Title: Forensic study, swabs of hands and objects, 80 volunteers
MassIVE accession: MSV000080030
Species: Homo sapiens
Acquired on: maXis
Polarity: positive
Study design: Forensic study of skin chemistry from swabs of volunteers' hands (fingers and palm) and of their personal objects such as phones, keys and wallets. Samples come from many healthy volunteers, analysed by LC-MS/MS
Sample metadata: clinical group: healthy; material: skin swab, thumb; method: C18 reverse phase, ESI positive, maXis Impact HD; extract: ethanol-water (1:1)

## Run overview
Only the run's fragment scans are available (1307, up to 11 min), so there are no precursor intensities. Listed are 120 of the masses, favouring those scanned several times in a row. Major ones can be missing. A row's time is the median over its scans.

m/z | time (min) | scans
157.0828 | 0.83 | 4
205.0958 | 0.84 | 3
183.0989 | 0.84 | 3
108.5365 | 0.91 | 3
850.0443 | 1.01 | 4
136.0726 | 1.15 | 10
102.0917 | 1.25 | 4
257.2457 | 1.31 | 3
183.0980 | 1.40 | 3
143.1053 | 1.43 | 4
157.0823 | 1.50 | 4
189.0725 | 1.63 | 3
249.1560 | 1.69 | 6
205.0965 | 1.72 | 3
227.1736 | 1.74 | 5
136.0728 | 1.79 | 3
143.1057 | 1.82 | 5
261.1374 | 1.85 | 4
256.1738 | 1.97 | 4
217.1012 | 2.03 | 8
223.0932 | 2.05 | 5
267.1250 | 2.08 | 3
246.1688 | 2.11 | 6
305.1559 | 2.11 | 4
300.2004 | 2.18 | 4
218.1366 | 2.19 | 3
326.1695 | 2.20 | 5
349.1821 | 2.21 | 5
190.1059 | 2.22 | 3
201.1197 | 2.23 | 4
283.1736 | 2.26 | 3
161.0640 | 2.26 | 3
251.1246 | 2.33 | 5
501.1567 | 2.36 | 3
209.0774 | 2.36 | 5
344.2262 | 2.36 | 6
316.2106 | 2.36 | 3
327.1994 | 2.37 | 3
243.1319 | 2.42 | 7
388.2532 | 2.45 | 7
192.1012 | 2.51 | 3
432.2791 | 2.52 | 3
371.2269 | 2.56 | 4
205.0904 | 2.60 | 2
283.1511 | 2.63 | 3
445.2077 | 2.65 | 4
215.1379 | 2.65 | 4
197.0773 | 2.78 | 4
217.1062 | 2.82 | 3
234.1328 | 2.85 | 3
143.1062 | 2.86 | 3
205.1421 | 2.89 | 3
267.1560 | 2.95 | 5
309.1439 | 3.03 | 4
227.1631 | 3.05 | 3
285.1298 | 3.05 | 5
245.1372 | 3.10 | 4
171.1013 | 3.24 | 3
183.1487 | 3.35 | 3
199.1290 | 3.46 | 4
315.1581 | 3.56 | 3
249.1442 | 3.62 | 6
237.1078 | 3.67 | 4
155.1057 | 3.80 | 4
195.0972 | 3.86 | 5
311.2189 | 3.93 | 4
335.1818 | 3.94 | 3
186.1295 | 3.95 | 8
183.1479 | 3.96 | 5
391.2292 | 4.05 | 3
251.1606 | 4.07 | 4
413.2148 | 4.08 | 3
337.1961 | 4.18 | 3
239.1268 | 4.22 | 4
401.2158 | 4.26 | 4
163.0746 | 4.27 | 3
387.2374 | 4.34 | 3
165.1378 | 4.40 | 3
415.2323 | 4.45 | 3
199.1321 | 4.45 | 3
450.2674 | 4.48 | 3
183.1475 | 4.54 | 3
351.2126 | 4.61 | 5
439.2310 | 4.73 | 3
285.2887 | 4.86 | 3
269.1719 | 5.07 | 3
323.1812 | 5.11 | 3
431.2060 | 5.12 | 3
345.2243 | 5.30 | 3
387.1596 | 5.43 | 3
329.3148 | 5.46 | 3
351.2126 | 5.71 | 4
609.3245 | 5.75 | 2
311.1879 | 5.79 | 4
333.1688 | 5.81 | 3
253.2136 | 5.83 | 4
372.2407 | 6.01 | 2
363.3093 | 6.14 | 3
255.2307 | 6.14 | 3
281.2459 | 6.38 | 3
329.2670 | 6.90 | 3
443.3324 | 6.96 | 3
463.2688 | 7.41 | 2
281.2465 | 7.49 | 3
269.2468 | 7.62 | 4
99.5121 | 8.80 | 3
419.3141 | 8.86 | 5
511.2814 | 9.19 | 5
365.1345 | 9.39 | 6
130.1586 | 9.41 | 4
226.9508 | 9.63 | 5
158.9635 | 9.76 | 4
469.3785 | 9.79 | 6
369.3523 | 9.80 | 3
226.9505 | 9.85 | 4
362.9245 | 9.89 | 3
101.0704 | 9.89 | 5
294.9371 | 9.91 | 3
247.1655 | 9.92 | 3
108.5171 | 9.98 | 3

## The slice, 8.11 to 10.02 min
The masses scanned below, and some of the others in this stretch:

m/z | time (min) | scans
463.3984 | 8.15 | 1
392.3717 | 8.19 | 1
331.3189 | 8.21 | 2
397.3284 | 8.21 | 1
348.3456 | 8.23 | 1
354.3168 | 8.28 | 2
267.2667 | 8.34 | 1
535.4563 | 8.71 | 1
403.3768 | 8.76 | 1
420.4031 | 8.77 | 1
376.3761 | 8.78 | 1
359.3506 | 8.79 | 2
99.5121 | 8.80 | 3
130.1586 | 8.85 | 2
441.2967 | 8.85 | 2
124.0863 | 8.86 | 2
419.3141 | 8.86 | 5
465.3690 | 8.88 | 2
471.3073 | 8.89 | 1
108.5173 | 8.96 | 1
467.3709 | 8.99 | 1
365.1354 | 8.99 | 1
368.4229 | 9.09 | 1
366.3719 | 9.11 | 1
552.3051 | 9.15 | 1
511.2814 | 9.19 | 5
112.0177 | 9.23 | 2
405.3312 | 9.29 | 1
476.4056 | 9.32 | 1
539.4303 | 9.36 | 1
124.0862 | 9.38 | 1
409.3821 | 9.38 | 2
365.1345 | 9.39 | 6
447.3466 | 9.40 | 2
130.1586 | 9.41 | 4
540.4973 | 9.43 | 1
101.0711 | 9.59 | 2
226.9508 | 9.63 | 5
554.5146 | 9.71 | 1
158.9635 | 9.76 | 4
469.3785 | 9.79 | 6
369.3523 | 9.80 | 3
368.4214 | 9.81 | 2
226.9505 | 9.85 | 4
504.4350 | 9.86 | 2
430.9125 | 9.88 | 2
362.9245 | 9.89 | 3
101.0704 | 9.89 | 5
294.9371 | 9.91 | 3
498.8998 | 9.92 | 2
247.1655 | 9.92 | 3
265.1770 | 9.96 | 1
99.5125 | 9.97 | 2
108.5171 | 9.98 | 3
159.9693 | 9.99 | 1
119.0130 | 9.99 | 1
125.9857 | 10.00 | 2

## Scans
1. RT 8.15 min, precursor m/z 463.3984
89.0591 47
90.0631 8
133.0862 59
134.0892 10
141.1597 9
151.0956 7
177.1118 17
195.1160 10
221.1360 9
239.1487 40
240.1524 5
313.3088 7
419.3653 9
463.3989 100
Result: Tentatively 2-[2-[2-[2-(2-hexadecoxyethoxy)ethoxy]ethoxy]ethoxy]ethanol, CCCCCCCCCCCCCCCCOCCOCCOCCOCCOCCO or a related isomer (C26H54O6, [M+H]+). Confidence 0.51. Class: Organooxygen compounds.
Ranked candidates for C26H54O6 [M+H]+:
0.42 2-[2-[2-[2-(2-hexadecoxyethoxy)ethoxy]ethoxy]ethoxy]ethanol, CCCCCCCCCCCCCCCCOCCOCCOCCOCCOCCO
0.58 not listed
Fragment ions:
151.0956 = C6H15O4+
239.1487 = C10H23O6+
313.3088 = C20H41O2+
463.3989 = C26H55O6+ (precursor)

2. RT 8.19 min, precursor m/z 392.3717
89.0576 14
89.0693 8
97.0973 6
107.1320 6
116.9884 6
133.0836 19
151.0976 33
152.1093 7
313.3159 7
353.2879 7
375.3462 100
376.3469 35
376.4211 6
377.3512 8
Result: The ion is C22H50NO4+. A better scan would help confirm this.

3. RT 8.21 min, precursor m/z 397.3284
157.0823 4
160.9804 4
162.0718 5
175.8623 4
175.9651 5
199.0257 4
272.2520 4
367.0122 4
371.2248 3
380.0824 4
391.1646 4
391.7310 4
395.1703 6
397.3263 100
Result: Ion formula probably C22H46NaO4+. This ion alone may not settle the call.

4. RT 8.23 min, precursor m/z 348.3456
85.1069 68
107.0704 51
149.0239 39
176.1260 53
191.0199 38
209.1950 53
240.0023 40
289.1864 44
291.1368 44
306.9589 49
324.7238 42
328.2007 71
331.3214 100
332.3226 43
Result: Ion formula probably C20H46NO3+. A better scan would help confirm this. Much of the strong signal is not assigned to this ion.

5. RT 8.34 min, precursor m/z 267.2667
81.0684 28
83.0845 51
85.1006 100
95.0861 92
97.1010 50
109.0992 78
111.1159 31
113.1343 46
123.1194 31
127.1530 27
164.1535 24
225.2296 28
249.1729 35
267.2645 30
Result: The ion is C18H35O+. A better scan would help confirm this. Much of the strong signal is not assigned to this ion.

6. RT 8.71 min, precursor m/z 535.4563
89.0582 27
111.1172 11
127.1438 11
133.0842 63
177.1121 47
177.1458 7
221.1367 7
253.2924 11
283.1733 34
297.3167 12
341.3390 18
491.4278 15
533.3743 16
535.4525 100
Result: Ion formula probably C30H63O7+.

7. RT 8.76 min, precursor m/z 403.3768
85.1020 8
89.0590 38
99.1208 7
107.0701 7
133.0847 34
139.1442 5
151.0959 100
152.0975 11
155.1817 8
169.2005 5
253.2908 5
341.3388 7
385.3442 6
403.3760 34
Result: Tentatively 2-[2-(2-octadecoxyethoxy)ethoxy]ethanol, CCCCCCCCCCCCCCCCCCOCCOCCOCCO or a related isomer (C24H50O4, [M+H]+). Confidence 0.64. Class: Organooxygen compounds.
Fragment ions:
85.1020 = C6H13+
107.0701 = C4H11O3+
151.0959 = C6H15O4+
341.3388 = C22H45O2+ (loss of C2H6O2)
403.3760 = C24H51O4+ (precursor)

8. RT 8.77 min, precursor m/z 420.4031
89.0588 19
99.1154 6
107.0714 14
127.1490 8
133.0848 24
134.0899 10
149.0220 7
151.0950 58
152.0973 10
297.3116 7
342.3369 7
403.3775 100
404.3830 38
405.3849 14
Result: Comes out with scan 7, and together they fit one molecule, C24H50O4, as [M+H]+ there and [M+NH4]+ here. That would make the ion C24H54NO4+.
Ranked candidates for C24H50O4 [M+NH4]+:
0.28 2-[2-(2-octadecoxyethoxy)ethoxy]ethanol, CCCCCCCCCCCCCCCCCCOCCOCCOCCO
0.72 not listed
Fragment ions:
99.1154 = C7H15+
151.0950 = C6H15O4+
342.3369 = C21H44NO2+
403.3775 = C24H51O4+ (loss of NH3)

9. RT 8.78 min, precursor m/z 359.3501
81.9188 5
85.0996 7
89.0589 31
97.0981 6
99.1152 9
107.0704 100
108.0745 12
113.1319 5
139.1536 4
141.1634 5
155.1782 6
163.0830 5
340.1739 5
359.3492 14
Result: Ion formula probably C22H47O3+. Confidence 0.59.
Ranked candidates for C22H46O3 [M+H]+:
0.15 2-(2-octadecoxyethoxy)ethanol, CCCCCCCCCCCCCCCCCCOCCOCCO
0.14 2-methoxy-3-octadecoxypropan-1-ol, CCCCCCCCCCCCCCCCCCOCC(CO)OC
0.06 1-methoxy-3-octadecoxypropan-2-ol, CCCCCCCCCCCCCCCCCCOCC(O)COC
0.06 2-[2-(16-methylheptadecoxy)ethoxy]ethanol, CC(C)CCCCCCCCCCCCCCCOCCOCCO
0.59 not listed
Fragment ions:
107.0704 = C4H11O3+
113.1319 = C8H17+
141.1634 = C10H21+
155.1782 = C11H23+
359.3492 = C22H47O3+ (precursor)

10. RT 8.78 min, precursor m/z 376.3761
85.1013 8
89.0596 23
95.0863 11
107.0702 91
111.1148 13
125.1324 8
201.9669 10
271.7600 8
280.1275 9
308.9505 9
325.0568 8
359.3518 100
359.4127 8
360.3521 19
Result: Ion formula probably C22H50NO3+. Confidence 0.62.
Ranked candidates for C22H46O3 [M+NH4]+:
0.38 2-(2-octadecoxyethoxy)ethanol, CCCCCCCCCCCCCCCCCCOCCOCCO
0.62 not listed
Fragment ions:
85.1013 = C6H13+
95.0863 = C7H11+
107.0702 = C4H11O3+
125.1324 = C9H17+
359.3518 = C22H47O3+ (loss of NH3)

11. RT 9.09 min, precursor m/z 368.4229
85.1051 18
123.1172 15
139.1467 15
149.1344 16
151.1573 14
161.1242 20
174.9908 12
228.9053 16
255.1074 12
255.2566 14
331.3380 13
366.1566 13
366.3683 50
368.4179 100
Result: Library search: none. No confident formula. Fragments with one fitting formula: 139.1467 C10H19+, 123.1172 C9H15+.

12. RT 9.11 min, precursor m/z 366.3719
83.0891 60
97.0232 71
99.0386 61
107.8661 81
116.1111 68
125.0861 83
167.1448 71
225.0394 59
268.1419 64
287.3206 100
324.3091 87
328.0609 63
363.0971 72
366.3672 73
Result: Ion formula probably C24H48NO+. A better scan would help confirm this. Much of the strong signal is not assigned to this ion.

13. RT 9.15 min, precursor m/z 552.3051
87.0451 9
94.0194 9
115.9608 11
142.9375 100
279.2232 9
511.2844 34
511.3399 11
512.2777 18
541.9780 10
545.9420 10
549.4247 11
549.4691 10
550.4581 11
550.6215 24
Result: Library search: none. No confident formula.

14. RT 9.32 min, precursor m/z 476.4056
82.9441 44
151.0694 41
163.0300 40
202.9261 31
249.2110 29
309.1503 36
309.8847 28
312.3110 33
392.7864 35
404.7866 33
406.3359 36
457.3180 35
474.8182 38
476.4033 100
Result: Ion formula probably C28H55NNaO3+. This ion alone may not settle the call. Much of the strong signal is not assigned to this ion.

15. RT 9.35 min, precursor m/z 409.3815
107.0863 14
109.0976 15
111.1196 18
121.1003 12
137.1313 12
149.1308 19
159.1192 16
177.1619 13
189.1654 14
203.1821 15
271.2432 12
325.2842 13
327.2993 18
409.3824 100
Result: Ion formula probably C30H49+.

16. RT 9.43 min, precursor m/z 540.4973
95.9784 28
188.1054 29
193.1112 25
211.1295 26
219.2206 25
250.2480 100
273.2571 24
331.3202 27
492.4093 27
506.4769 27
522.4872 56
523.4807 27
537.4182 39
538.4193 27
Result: The ion is C33H66NO4+. Much of the strong signal is not assigned to this ion.

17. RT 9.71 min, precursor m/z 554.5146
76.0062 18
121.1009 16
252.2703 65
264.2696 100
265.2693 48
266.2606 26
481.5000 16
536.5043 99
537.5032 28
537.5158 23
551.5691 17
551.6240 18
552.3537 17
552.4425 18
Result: Probably Cer 34:1;O3, C34H67NO4, as [M+H]+.

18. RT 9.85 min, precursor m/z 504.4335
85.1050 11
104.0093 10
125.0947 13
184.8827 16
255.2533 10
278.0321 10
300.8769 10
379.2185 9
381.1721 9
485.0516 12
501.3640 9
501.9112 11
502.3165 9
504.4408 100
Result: Ion formula probably C30H59NNaO3+. This ion alone may not settle the call.

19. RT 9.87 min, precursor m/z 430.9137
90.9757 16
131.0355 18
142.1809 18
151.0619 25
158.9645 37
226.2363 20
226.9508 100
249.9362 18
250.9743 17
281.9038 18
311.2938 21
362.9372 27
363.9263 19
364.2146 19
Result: Likely salt cluster ion. A better scan would help confirm this. Confidence 0.53.

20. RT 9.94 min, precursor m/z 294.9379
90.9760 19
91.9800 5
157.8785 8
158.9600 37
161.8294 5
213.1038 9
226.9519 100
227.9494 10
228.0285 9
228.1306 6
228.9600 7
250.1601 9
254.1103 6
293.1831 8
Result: Likely salt cluster ion. Confidence 0.80.

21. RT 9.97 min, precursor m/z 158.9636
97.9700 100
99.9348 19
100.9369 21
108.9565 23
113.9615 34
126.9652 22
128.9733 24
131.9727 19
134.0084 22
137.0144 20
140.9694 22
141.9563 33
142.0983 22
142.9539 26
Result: Likely salt cluster ion. A better scan would help confirm this. Confidence 0.92.

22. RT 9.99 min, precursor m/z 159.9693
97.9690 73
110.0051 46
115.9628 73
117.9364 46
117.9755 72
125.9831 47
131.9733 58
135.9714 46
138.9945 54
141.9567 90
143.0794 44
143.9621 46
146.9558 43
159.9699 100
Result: Ion formula probably C4H2NO4S+. Much of the strong signal is not assigned to this ion.

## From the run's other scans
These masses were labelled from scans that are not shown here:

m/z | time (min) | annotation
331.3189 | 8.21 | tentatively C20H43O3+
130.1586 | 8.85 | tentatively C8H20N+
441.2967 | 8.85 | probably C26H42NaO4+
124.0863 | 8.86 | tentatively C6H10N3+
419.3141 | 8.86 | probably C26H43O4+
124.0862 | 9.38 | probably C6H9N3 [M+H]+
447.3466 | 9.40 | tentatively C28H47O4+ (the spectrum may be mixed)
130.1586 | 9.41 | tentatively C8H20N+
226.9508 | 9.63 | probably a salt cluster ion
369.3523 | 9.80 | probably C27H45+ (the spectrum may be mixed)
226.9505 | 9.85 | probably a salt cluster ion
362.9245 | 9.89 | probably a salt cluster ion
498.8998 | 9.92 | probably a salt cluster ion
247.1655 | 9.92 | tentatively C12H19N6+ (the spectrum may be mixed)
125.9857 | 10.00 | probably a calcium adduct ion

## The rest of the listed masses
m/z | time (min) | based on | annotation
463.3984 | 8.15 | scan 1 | tentatively 2-[2-[2-[2-(2-hexadecoxyethoxy)ethoxy]ethoxy]ethoxy]ethanol or an isomer, C26H54O6 [M+H]+, usually a lab contaminant
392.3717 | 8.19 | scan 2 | probably C22H50NO4+
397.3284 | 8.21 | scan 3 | tentatively C22H46NaO4+
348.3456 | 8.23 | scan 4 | tentatively C20H46NO3+ (the spectrum may be mixed)
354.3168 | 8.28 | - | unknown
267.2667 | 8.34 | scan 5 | probably C18H35O+ (the spectrum may be mixed)
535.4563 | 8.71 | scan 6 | tentatively C30H63O7+
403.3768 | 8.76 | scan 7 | tentatively 2-[2-(2-octadecoxyethoxy)ethoxy]ethanol or an isomer, C24H50O4 [M+H]+, usually a lab contaminant
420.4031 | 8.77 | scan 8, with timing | probably [M+NH4]+ of the molecule that gives 403.3768 (tentatively 2-[2-(2-octadecoxyethoxy)ethoxy]ethanol or an isomer), usually a lab contaminant
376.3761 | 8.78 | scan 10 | tentatively C22H50NO3+
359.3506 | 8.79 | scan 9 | tentatively C22H47O3+
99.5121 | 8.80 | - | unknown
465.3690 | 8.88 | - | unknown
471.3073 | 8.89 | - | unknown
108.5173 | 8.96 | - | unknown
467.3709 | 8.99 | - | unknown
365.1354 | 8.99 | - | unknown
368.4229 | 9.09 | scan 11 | unknown
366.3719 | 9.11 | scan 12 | tentatively C24H48NO+ (the spectrum may be mixed)
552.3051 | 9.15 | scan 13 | unknown
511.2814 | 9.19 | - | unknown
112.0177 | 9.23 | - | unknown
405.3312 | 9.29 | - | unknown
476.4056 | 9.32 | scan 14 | tentatively C28H55NNaO3+ (the spectrum may be mixed)
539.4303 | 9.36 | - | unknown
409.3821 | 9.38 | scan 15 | tentatively C30H49+
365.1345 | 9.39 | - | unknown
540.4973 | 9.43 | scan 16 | probably C33H66NO4+ (the spectrum may be mixed)
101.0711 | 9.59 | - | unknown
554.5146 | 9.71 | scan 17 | likely Cer 34:1;O3, C34H67NO4 [M+H]+
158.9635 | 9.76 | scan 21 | probably a salt cluster ion
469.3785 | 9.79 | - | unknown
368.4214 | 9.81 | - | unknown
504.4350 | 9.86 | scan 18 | tentatively C30H59NNaO3+
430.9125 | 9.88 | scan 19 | probably a salt cluster ion
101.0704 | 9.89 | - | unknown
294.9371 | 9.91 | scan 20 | probably a salt cluster ion
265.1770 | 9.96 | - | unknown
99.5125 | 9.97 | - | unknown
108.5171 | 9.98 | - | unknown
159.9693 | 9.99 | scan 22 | tentatively C4H2NO4S+ (the spectrum may be mixed)
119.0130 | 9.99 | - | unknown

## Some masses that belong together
- At 8.76 min, 2 masses probably come from one molecule, tentatively 2-[2-(2-octadecoxyethoxy)ethoxy]ethanol or an isomer (C24H50O4), usually a lab contaminant: 403.3768 [M+H]+ and 420.4031 [M+NH4]+.